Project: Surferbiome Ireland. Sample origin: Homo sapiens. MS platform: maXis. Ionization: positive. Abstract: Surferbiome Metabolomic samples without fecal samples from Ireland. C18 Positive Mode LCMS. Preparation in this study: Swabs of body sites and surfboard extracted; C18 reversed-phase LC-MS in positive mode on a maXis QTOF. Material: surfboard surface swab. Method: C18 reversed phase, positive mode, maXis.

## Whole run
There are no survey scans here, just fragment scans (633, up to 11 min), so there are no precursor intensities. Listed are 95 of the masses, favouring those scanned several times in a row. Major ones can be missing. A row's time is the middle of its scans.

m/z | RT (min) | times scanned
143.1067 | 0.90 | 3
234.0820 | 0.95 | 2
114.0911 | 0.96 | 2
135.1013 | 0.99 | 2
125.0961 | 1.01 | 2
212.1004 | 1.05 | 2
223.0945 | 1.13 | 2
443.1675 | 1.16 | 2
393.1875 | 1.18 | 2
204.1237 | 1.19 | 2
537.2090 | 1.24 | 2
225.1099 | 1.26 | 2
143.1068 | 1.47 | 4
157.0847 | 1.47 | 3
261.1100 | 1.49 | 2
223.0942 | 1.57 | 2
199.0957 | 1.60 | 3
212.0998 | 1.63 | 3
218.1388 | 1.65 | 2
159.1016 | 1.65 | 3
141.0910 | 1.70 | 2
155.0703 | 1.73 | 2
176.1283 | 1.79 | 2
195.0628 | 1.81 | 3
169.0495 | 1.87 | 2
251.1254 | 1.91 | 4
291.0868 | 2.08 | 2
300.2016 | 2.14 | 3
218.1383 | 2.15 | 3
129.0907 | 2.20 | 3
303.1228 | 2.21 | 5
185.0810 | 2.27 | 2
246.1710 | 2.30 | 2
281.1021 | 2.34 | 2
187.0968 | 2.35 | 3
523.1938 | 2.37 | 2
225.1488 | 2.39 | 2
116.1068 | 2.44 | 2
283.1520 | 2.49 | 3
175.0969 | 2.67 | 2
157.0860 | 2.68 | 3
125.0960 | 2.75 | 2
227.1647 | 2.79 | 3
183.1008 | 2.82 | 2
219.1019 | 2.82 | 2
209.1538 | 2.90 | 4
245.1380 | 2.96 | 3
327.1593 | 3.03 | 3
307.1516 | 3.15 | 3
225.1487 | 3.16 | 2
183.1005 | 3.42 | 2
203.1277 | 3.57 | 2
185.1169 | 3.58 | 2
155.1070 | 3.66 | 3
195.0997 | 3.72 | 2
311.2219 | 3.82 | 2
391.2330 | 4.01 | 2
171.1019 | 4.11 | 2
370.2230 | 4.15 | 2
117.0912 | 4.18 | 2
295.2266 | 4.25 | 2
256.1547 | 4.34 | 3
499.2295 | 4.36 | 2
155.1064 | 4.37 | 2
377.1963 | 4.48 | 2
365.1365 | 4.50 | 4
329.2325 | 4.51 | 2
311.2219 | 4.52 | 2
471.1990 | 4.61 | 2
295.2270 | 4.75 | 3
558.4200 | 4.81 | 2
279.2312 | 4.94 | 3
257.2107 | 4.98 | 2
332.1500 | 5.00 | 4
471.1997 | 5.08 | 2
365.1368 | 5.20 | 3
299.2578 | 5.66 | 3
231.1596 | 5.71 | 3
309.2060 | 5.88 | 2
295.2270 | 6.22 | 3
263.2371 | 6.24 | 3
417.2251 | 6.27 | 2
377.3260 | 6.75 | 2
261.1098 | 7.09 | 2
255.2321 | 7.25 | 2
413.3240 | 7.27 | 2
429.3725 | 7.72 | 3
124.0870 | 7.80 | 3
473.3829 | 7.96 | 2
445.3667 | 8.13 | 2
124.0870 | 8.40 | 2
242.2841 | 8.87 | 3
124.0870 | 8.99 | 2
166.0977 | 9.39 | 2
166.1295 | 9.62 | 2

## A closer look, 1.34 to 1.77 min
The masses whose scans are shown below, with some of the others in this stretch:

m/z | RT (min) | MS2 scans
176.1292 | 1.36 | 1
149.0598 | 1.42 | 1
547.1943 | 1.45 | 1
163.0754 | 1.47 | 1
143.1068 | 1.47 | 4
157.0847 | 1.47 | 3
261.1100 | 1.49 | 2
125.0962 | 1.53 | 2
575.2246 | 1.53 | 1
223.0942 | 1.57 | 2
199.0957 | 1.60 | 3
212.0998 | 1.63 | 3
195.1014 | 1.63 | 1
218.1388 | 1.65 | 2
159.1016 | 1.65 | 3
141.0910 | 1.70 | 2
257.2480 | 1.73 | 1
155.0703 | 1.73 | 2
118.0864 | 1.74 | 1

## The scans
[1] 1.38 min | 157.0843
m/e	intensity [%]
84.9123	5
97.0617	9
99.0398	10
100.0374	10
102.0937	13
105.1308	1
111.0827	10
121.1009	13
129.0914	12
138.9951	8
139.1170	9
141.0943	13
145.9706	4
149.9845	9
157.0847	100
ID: Tentative composition C6H14NaO3+. A better scan would help confirm this.

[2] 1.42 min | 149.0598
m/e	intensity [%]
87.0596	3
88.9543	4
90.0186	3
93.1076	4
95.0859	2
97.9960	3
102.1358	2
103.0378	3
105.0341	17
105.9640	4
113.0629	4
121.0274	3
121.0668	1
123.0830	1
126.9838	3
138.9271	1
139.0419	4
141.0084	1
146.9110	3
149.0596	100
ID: Likely formula C9H8O2 ([M+H]+, ion C9H9O2+).

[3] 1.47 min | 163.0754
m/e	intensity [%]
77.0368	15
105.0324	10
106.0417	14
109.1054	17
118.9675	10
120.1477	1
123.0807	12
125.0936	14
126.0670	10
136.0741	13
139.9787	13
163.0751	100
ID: Tentative composition C10H11O2+. Possibly formed in the source.

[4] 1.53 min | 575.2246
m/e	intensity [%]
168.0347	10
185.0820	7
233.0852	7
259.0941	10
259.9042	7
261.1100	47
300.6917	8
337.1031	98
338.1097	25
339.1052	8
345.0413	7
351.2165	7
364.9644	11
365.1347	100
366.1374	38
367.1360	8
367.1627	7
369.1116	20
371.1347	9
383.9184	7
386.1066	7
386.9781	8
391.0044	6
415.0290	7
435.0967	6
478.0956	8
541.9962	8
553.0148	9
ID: Likely formula C31H36O9 ([M+Na]+, ion C31H36NaO9+). Estimated probability 0.74.
Annotated peaks: m/z 371.1347 C17H23O9+ | m/z 369.1116 C22H18NaO4+ | m/z 367.1360 C16H24NaO8+ | m/z 365.1347 C20H22NaO5+ | m/z 351.2165 C20H31O5+ | m/z 337.1031 C18H18NaO5+ | m/z 261.1100 C13H18NaO4+ | m/z 259.0941 C13H16NaO4+ | m/z 185.0820 C9H13O4+

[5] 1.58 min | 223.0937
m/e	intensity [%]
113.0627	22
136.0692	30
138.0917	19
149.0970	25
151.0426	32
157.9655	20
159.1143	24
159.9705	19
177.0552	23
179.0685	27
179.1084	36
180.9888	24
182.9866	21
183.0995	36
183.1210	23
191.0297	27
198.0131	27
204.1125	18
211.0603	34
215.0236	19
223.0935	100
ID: Tentative composition C10H16NaO4+. A better scan would help confirm this. Some main peaks are unassigned, so the spectrum may be mixed.

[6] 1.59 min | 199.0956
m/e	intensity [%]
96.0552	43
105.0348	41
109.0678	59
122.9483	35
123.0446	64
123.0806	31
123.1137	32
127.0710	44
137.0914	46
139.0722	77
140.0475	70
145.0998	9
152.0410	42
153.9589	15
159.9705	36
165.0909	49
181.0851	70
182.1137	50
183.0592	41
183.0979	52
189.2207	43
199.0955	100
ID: The ion is C10H15O4+. A better scan would help confirm this.

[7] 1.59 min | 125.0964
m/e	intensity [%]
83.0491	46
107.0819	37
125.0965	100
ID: Likely formula C8H12O ([M+H]+, ion C8H13O+). A better scan would help confirm this. Estimated probability 0.80.
Annotated peaks: m/z 125.0965 precursor | m/z 83.0491 C5H7O+ (C3H6 lost)
Possible structures for C8H12O [M+H]+ (probability): 0.15 3,6-dimethylcyclohex-3-en-1-one, CC1=CCC(C)C(=O)C1 | 0.14 6-Methyl-3,5-heptadien-2-one, CC(=O)C=CC=C(C)C | 0.04 4,6-dimethylcyclohex-3-en-1-one, CC1=CCC(=O)C(C)C1 | 0.03 3,5,5-trimethyl-2-cyclopenten-1-one, CC1=CC(=O)C(C)(C)C1 | 0.64 not listed

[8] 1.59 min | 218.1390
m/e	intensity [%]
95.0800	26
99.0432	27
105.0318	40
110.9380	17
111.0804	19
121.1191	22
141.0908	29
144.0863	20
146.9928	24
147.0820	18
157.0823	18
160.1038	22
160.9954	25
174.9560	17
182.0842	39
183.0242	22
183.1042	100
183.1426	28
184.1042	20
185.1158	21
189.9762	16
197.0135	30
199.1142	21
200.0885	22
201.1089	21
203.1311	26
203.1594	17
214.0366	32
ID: The ion is C10H20NO4+. Some main peaks are unassigned, so the spectrum may be mixed.

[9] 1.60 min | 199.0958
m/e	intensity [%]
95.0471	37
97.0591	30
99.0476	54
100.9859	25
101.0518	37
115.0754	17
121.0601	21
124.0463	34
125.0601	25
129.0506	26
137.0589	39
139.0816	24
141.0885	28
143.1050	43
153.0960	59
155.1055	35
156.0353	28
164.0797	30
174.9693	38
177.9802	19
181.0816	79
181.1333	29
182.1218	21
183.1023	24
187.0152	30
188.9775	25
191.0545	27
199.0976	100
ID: The ion is C10H15O4+. A better scan would help confirm this. Some main peaks are unassigned, so the spectrum may be mixed.

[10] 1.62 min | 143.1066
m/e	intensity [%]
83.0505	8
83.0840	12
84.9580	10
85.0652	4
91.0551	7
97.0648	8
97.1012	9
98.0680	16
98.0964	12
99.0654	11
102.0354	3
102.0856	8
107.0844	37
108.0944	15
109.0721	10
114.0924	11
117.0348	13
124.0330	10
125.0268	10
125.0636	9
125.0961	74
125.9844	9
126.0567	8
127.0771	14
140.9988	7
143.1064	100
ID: The ion is C8H15O2+.

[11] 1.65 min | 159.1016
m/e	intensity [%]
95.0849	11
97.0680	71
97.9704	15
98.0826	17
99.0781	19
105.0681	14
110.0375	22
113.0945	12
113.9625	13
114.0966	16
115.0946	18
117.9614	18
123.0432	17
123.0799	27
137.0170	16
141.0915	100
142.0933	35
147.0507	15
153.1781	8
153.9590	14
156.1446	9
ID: The ion is C8H15O3+. Some main peaks are unassigned, so the spectrum may be mixed.

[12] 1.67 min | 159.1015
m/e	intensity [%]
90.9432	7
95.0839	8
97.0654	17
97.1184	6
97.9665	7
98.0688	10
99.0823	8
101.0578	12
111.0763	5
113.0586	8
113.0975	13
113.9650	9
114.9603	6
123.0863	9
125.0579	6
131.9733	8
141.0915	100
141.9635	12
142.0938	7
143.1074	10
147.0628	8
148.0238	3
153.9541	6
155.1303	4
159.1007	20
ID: Likely formula C8H14O3 ([M+H]+, ion C8H15O3+). Estimated probability 0.88.
Annotated peaks: m/z 159.1007 precursor | m/z 141.0915 C8H13O2+ (H2O lost) | m/z 97.0654 C6H9O+ (C2H6O2 lost)

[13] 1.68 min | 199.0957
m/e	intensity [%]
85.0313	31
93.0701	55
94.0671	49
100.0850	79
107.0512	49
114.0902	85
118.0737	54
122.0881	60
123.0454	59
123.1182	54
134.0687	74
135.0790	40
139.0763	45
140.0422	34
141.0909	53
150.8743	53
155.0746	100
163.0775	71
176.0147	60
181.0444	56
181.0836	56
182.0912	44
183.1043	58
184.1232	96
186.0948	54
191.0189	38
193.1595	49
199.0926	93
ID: Mass differences fit H2O to 181.0836, CH2O2 + H2O to 135.0790. By mass alone: 139.0763 C8H11O2+, 93.0701 C7H9+. No confident formula. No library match.

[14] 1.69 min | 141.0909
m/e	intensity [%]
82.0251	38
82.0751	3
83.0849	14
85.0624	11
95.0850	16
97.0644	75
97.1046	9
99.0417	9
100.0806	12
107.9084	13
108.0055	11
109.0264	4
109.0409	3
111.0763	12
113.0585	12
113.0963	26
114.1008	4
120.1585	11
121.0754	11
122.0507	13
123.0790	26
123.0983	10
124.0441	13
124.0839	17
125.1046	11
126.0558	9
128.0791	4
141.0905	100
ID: The ion is C8H13O2+.

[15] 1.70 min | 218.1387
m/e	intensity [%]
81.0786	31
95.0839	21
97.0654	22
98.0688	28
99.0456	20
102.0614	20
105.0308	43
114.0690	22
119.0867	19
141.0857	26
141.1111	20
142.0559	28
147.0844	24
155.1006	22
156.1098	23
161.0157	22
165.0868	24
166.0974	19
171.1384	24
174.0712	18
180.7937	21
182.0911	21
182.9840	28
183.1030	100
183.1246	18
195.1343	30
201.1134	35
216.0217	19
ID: The ion is C10H20NO4+. Some main peaks are unassigned, so the spectrum may be mixed.

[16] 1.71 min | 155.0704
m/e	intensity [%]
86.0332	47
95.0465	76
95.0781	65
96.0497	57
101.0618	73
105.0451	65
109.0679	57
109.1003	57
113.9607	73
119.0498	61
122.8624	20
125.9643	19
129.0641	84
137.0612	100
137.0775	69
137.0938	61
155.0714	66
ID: Tentative composition C8H11O3+. Some main peaks are unassigned, so the spectrum may be mixed.

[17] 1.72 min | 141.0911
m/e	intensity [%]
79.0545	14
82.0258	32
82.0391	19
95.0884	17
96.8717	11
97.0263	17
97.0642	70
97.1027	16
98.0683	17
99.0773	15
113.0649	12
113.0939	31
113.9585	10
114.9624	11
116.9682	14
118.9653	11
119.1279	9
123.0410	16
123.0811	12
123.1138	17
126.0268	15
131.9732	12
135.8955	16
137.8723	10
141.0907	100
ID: The ion is C8H13O2+.

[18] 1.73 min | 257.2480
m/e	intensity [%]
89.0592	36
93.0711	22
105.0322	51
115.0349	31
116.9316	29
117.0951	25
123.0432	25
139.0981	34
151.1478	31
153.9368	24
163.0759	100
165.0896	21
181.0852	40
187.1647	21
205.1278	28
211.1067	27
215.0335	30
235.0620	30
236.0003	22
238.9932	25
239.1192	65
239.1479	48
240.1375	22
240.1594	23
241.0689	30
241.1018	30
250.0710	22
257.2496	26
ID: By mass alone: 89.0592 C4H9O2+. Possible markers: 89.0592 (polyethylene glycol unit). No confident formula. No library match.

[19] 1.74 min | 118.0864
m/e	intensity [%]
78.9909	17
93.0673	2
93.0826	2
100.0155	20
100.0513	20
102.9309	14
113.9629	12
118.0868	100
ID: Tentative composition C5H12NO2+.

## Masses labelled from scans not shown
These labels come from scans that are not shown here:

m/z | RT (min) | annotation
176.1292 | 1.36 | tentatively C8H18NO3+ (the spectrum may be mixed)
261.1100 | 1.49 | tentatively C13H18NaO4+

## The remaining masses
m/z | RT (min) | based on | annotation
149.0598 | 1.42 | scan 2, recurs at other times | probably C9H8O2 [M+H]+ (perhaps background, or a peak's tail)
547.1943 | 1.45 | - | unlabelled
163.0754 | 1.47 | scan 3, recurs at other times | tentatively C10H11O2+ (perhaps background, or a peak's tail)
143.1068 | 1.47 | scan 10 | probably C8H15O2+
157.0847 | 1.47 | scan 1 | tentatively C6H14NaO3+
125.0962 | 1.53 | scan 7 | probably C8H12O [M+H]+
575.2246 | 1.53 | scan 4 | probably C31H36O9 [M+Na]+
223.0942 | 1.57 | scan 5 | tentatively C10H16NaO4+ (the spectrum may be mixed)
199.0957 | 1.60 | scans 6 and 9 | probably C10H15O4+
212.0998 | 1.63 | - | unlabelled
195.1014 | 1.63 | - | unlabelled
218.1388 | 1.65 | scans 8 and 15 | probably C10H20NO4+ (the spectrum may be mixed)
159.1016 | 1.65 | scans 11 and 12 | probably C8H14O3 [M+H]+
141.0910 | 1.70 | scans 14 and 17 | probably C8H13O2+
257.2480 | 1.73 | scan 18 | unlabelled
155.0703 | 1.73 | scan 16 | tentatively C8H11O3+ (the spectrum may be mixed)
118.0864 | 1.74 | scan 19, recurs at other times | tentatively C5H12NO2+ (perhaps background, or a peak's tail)